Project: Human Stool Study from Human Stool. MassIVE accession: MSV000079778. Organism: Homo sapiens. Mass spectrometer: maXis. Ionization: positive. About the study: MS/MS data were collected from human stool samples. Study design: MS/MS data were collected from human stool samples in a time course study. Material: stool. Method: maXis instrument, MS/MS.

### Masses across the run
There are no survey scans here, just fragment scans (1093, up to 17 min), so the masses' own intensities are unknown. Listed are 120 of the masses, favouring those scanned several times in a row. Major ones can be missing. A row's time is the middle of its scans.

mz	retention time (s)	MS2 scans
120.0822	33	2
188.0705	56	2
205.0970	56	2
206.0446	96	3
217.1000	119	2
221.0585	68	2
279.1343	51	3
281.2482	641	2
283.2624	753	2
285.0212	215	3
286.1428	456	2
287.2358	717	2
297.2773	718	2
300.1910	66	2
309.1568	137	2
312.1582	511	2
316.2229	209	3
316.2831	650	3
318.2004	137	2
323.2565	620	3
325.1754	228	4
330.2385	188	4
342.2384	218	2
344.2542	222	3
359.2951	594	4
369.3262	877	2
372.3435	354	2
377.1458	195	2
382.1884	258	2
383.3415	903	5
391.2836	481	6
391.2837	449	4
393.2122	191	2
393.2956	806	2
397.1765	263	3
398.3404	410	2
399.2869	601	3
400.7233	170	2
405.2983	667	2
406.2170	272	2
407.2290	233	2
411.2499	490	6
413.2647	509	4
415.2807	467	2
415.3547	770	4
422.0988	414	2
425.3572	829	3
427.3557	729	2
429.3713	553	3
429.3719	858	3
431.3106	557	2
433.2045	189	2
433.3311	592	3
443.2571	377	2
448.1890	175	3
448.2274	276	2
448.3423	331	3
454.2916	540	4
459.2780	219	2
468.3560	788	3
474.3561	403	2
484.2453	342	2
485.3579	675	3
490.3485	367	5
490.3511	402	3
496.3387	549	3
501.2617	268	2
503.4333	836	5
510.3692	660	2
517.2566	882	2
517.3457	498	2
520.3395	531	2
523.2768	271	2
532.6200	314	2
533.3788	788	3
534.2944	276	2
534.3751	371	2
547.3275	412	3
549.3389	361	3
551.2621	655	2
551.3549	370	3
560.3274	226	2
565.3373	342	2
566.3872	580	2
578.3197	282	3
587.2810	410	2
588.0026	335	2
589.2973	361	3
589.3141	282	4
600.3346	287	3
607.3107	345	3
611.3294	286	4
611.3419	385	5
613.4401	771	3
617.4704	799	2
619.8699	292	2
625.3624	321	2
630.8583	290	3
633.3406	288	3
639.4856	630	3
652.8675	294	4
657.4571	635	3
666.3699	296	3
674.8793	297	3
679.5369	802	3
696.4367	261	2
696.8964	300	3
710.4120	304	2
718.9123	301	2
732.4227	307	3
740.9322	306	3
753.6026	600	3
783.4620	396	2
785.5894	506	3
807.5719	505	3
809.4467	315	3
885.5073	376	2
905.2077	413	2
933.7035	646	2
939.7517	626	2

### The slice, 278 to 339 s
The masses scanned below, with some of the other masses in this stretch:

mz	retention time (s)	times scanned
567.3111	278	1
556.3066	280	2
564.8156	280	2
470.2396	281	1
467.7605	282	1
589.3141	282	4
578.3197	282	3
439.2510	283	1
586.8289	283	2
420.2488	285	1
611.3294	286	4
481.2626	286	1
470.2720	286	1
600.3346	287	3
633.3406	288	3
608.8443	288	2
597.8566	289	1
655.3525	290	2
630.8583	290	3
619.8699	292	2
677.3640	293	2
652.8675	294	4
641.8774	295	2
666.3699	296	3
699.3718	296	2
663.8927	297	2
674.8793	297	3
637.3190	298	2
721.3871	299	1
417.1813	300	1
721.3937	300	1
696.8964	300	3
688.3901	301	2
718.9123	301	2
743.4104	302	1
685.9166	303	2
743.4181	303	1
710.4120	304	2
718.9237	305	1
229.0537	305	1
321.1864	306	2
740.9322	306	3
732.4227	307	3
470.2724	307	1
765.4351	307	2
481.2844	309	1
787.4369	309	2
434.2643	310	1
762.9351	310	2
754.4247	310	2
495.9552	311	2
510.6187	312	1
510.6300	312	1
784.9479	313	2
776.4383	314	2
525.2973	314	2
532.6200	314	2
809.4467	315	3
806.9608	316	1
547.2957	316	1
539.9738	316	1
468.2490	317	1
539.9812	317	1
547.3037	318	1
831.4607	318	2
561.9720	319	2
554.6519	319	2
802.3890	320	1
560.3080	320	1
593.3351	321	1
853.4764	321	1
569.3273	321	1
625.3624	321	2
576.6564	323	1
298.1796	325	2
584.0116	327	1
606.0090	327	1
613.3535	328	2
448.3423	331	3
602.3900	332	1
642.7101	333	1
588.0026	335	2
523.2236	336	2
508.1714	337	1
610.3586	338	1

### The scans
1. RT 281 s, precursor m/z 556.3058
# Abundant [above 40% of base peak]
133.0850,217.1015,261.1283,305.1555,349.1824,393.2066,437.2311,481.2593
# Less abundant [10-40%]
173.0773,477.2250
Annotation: No confident formula. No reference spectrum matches.

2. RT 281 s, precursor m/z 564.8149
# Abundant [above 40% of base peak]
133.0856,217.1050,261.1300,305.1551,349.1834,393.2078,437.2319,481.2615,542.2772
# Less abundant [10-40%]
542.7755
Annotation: No confident formula. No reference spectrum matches.

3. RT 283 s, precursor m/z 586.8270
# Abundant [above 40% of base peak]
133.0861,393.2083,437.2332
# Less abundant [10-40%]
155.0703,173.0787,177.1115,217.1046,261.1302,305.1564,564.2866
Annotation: No confident formula. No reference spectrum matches.

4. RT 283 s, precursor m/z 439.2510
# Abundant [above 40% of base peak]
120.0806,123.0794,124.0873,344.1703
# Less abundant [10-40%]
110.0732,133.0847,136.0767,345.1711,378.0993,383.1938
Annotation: Low-mass fragments fit 136.0767 C8H10NO+, 120.0806 C8H10N+. No confident formula. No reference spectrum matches.

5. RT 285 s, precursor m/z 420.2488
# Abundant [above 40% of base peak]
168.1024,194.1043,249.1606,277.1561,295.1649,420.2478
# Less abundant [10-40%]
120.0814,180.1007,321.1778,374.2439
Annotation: Tentative composition C22H34N3O5+. (p = 0.75).
Assigned peaks:
- m/z 120.0814 C8H10N+
- m/z 168.1024 C9H14NO2+
- m/z 194.1043 C10H14N2O2+•
- m/z 249.1606 C14H21N2O2+
- m/z 277.1561 C15H21N2O3+
- m/z 295.1649 C15H23N2O4+
- m/z 374.2439 C21H32N3O3+ (loss of CH2O2)
- m/z 420.2478 C22H34N3O5+ (precursor)

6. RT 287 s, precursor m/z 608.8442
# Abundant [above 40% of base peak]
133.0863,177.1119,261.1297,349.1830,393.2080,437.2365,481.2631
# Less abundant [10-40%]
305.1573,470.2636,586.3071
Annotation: No confident formula. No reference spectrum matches.

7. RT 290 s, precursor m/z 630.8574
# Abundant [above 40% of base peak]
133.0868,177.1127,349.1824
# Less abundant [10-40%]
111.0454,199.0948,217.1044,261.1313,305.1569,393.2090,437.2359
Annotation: Low-mass fragments fit 133.0868 C6H13O3+, 111.0454 C6H7O2+. No confident formula. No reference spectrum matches.

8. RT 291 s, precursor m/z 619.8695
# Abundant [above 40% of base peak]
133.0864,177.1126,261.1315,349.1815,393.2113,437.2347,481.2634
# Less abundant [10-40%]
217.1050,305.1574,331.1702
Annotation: Likely inorganic or metal-containing ion. A better scan would help confirm this. (p = 0.69)

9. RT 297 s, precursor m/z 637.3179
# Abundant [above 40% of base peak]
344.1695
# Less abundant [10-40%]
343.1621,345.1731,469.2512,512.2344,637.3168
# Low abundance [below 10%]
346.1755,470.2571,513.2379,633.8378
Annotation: Ranked ion formulas (unconfirmed): C28H49N2O14+, score 0.09. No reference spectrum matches.

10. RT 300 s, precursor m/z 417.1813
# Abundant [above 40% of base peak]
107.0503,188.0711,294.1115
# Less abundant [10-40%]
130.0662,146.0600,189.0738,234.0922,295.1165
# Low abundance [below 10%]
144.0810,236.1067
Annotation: Likely formula C25H24N2O4 ([M+H]+, ion C25H25N2O4+). (p = 0.99).
Assigned peaks:
- m/z 107.0503 C7H7O+
- m/z 130.0662 C9H8N+
- m/z 144.0810 C10H10N+
- m/z 146.0600 C9H8NO+
- m/z 188.0711 C11H10NO2+
- m/z 234.0922 C16H12NO+
- m/z 236.1067 C16H14NO+
- m/z 294.1115 C18H16NO3+

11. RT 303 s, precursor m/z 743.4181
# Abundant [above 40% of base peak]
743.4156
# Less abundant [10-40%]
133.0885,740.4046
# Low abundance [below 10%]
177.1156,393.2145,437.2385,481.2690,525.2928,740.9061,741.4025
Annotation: No confident formula. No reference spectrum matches.

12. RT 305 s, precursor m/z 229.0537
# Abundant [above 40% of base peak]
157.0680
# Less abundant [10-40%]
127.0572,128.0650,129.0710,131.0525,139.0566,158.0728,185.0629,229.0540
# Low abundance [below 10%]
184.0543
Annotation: Ranked ion formulas (unconfirmed): C10H13O4S+, score 0.61. The first would be C10H12O4S as [M+H]+. Under C10H13O4S+: assigned ions: 185.0629 C9H13O2S+, 157.0680 C8H13OS+, 131.0525 C6H11OS+, 129.0710 C10H9+, 127.0572 C7H11S+. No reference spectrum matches.

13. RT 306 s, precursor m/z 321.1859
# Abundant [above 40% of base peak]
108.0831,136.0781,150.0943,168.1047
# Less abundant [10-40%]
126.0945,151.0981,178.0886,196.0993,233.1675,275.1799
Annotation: Precursor loses CH2O2 to 275.1799. No confident formula. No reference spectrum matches.

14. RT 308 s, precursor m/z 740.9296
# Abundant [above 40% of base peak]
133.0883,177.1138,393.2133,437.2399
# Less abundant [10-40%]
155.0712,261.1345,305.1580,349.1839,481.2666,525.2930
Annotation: Low-mass fragments fit 155.0712 C8H11O3+. No confident formula. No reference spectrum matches.

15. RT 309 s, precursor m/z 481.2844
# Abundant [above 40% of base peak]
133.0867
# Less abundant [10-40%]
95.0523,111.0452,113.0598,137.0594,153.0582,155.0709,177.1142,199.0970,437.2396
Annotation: Low-mass fragments fit 133.0867 C6H13O3+, 111.0452 C6H7O2+. No confident formula. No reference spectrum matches.

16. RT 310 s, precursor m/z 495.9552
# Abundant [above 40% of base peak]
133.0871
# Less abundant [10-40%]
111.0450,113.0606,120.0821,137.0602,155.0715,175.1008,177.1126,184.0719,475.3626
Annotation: Low-mass fragments fit 120.0821 C8H10N+, 113.0606 C6H9O2+, 111.0450 C6H7O2+. No confident formula. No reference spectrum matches.

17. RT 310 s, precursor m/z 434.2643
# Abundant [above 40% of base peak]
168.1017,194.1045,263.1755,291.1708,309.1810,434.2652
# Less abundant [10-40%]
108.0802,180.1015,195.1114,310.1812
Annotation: Ion formula C23H36N3O5+; adduct and structure open. (p = 0.94).
Assigned peaks:
- m/z 108.0802 C7H10N+
- m/z 168.1017 C9H14NO2+
- m/z 180.1015 C10H14NO2+
- m/z 194.1045 C10H14N2O2+•
- m/z 263.1755 C15H23N2O2+
- m/z 291.1708 C16H23N2O3+
- m/z 309.1810 C16H25N2O4+
- m/z 310.1812 C20H24NO2+
- m/z 434.2652 C23H36N3O5+ (precursor)

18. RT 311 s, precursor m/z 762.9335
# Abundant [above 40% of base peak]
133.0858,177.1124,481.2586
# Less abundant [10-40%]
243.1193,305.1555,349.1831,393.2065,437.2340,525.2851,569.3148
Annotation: No confident formula. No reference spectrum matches.

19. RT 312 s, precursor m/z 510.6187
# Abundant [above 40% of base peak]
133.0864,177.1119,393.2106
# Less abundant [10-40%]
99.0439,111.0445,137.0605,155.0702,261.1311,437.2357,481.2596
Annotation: No confident formula. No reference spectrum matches.

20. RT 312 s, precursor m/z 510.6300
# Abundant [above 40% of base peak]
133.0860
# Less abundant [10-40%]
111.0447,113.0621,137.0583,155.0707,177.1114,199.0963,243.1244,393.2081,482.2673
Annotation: No confident formula. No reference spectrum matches.

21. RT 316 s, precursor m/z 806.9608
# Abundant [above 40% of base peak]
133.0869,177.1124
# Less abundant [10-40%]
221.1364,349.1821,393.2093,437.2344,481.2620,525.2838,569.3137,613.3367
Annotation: Low-mass fragments fit 133.0869 C6H13O3+. No confident formula. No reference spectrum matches.

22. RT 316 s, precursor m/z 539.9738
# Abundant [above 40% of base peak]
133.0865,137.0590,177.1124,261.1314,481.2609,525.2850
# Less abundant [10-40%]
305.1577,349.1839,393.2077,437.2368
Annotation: No confident formula. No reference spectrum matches.

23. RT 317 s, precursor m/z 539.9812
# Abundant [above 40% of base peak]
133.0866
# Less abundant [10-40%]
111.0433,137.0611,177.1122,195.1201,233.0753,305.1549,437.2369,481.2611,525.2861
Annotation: Low-mass fragments fit 137.0611 C8H9O2+, 133.0866 C6H13O3+. No confident formula. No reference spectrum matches.

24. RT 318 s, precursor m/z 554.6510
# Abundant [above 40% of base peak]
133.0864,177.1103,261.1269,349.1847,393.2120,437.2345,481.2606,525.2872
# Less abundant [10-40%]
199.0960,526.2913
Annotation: No confident formula. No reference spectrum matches.

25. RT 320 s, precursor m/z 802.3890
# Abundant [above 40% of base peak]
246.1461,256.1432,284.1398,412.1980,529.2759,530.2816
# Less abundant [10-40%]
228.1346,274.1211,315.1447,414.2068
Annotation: Likely formula C40H51N9O9 ([M+H]+, ion C40H52N9O9+). (p = 0.88).
Chance of each structure for C40H51N9O9 [M+H]+:
- CC(C)C(NC(=O)C(CCC(N)=O)NC(=O)C(Cc1c[nH]c2ccccc12)NC(=O)C1CCCN1C(=O)C(Cc1c[nH]c2ccccc12)NC(=O)C(N)CO)C(=O)O (in silico) (18%)
- none of these (82%)
Assigned peaks:
- m/z 228.1346 C10H18N3O3+
- m/z 284.1398 C16H18N3O2+

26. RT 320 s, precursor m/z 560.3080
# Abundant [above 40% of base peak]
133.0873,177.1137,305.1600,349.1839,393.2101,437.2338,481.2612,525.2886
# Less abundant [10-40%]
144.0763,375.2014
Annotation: Low-mass fragments fit 144.0763 C5H10N3O2+. No confident formula. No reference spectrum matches.

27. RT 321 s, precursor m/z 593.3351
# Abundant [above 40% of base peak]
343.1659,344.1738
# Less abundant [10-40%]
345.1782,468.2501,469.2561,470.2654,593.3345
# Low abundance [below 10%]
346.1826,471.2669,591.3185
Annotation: Likely formula C33H44N4O6 ([M+H]+, ion C33H45N4O6+). (p = 0.87). Likely class: Tetrapyrroles and derivatives.
Chance of each structure for C33H44N4O6 [M+H]+:
- CCC1=C(C)C(=O)NC1CC1=NC(=Cc2[nH]c(CC3NC(=O)C(CC)C3C)c(C)c2CCC(=O)O)C(CCC(=O)O)=C1C (in silico) (12%)
- CCC=C(C)C(Cc1[nH]c(C=C2N=C(CC3NC(=O)C(C)=C3CC)C(C)=C2CCC(=O)O)c(CCC(=O)O)c1C)NC=O (4%)
- none of these (84%)
Assigned peaks:
- m/z 343.1659 C19H23N2O4+
- m/z 468.2501 C26H34N3O5+
- m/z 469.2561 C28H37O6+
- m/z 470.2654 C26H36N3O5+
- m/z 593.3345 C33H45N4O6+ (precursor)

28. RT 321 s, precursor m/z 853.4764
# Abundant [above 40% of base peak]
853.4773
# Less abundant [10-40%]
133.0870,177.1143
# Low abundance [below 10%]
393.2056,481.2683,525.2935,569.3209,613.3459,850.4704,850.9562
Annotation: Low-mass fragments fit 133.0870 C6H13O3+. No confident formula. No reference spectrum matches.

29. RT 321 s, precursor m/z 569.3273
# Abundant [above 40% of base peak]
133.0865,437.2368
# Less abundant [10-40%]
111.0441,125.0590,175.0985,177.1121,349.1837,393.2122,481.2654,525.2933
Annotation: No confident formula. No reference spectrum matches.

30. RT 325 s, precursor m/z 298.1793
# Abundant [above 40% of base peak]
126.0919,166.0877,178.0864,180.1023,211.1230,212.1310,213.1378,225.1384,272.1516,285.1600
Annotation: Low-mass fragments fit 166.0877 C9H12NO2+. No confident formula. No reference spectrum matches.

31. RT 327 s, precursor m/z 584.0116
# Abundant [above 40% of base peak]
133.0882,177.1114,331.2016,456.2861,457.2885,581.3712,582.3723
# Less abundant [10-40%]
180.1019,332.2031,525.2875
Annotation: No confident formula. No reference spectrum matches.

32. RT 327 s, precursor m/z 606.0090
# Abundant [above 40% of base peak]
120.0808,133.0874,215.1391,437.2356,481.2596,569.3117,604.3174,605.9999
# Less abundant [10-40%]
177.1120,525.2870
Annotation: Low-mass fragments fit 120.0808 C8H10N+. No confident formula. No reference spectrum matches.

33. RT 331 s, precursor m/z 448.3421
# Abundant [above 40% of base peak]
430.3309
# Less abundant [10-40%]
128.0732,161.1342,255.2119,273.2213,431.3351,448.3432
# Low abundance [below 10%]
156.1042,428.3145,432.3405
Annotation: Ion formula C27H46NO4+; adduct and structure open. (p = 0.98). Likely class: Steroids and steroid derivatives. A better scan would help confirm this.
Assigned peaks:
- m/z 255.2119 C19H27+
- m/z 273.2213 C19H29O+
- m/z 430.3309 C27H44NO3+ (loss of H2O)
- m/z 448.3432 C27H46NO4+ (precursor)

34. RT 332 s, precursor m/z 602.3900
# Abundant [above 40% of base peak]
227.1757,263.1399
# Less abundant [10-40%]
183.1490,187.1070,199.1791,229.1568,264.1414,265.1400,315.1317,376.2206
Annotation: Tentative composition C32H52N5O6+. (p = 0.56).
Assigned peaks:
- m/z 183.1490 C10H19N2O+
- m/z 227.1757 C12H23N2O2+
- m/z 229.1568 C14H19N3+•
- m/z 263.1399 C14H19N2O3+
- m/z 265.1400 C10H21N2O6+
- m/z 315.1317 C12H19N4O6+
- m/z 376.2206 C15H30N5O6+

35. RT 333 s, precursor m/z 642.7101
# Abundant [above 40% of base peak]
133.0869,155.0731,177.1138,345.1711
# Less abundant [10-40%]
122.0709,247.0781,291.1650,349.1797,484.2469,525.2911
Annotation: Low-mass fragments fit 133.0869 C6H13O3+. No confident formula. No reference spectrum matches.

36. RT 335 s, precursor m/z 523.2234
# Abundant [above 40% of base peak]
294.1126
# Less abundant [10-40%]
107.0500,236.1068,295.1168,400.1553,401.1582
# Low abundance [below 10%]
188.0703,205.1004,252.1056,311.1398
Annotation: Tentative composition C32H31N2O5+. (p = 0.69).
Assigned peaks:
- m/z 107.0500 C7H7O+
- m/z 188.0703 C11H10NO2+
- m/z 205.1004 C16H13+
- m/z 236.1068 C16H14NO+
- m/z 294.1126 C18H16NO3+
- m/z 311.1398 C18H19N2O3+
- m/z 400.1553 C25H22NO4+

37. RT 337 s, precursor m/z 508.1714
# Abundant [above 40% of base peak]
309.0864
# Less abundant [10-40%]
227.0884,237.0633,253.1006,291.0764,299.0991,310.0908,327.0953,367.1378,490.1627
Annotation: Precursor loses H2O to 490.1627. Ranked ion formulas (unconfirmed): C26H26N3O8+, score 0.18. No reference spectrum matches.

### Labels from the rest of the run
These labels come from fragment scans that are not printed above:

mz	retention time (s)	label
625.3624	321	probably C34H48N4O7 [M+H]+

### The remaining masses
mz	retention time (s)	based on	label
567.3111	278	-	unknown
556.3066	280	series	probably an ethoxylated polymer, one of a series 44.026 Da apart in neutral mass
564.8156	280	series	probably an ethoxylated polymer, one of a series 44.026 Da apart in neutral mass
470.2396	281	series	probably an ethoxylated polymer, one of a series 44.026 Da apart in neutral mass
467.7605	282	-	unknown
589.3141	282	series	probably an ethoxylated polymer, one of a series 44.026 Da apart in neutral mass
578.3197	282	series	probably an ethoxylated polymer, one of a series 44.026 Da apart in neutral mass
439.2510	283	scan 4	unknown
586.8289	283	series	probably an ethoxylated polymer, one of a series 44.026 Da apart in neutral mass
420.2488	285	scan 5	tentatively C22H34N3O5+
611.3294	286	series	probably an ethoxylated polymer, one of a series 44.026 Da apart in neutral mass
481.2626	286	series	probably an ethoxylated polymer, one of a series 44.026 Da apart in neutral mass
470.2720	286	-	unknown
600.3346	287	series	probably an ethoxylated polymer, one of a series 44.026 Da apart in neutral mass
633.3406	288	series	probably an ethoxylated polymer, one of a series 44.026 Da apart in neutral mass
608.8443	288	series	probably an ethoxylated polymer, one of a series 44.026 Da apart in neutral mass
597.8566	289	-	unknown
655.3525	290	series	probably an ethoxylated polymer, one of a series 44.026 Da apart in neutral mass
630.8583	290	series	probably an ethoxylated polymer, one of a series 44.026 Da apart in neutral mass
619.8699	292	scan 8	probably an inorganic or metal-containing ion
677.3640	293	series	probably an ethoxylated polymer, one of a series 44.026 Da apart in neutral mass
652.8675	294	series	probably an ethoxylated polymer, one of a series 44.026 Da apart in neutral mass
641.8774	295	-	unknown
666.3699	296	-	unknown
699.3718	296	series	probably an ethoxylated polymer, one of a series 44.026 Da apart in neutral mass
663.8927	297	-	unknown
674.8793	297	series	probably an ethoxylated polymer, one of a series 44.026 Da apart in neutral mass
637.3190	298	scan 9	unknown
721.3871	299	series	probably an ethoxylated polymer, one of a series 44.026 Da apart in neutral mass
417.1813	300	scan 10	probably C25H24N2O4 [M+H]+
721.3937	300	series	probably an ethoxylated polymer, one of a series 44.026 Da apart in neutral mass
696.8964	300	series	probably an ethoxylated polymer, one of a series 44.026 Da apart in neutral mass
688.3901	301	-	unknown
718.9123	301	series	probably an ethoxylated polymer, one of a series 44.026 Da apart in neutral mass
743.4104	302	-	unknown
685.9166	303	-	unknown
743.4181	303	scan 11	unknown
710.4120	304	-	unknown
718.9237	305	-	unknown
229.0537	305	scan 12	unknown
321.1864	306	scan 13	unknown
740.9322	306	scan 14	unknown
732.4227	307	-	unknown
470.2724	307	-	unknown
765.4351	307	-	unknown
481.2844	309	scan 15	unknown
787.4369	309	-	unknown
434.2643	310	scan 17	C23H36N3O5+
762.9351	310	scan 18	unknown
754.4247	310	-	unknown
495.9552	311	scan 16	unknown
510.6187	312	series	probably an ethoxylated polymer, one of a series 44.026 Da apart in neutral mass
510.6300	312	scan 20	unknown
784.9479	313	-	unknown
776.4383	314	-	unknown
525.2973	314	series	probably an ethoxylated polymer, one of a series 44.026 Da apart in neutral mass
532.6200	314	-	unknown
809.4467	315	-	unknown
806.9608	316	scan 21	unknown
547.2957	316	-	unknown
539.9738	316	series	probably an ethoxylated polymer, one of a series 44.026 Da apart in neutral mass
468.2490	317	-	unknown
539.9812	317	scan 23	unknown
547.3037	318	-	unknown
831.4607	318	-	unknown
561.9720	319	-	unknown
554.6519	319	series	probably an ethoxylated polymer, one of a series 44.026 Da apart in neutral mass
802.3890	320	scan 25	probably C40H51N9O9 [M+H]+
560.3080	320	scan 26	unknown
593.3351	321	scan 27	probably C33H44N4O6 [M+H]+
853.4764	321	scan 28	unknown
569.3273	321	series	probably an ethoxylated polymer, one of a series 44.026 Da apart in neutral mass
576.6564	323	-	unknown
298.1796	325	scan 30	unknown
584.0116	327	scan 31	unknown
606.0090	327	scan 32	unknown
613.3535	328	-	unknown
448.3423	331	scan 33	probably C27H46NO4+
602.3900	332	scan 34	tentatively C32H52N5O6+
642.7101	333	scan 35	unknown
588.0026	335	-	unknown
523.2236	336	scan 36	tentatively C32H31N2O5+
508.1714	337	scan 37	unknown
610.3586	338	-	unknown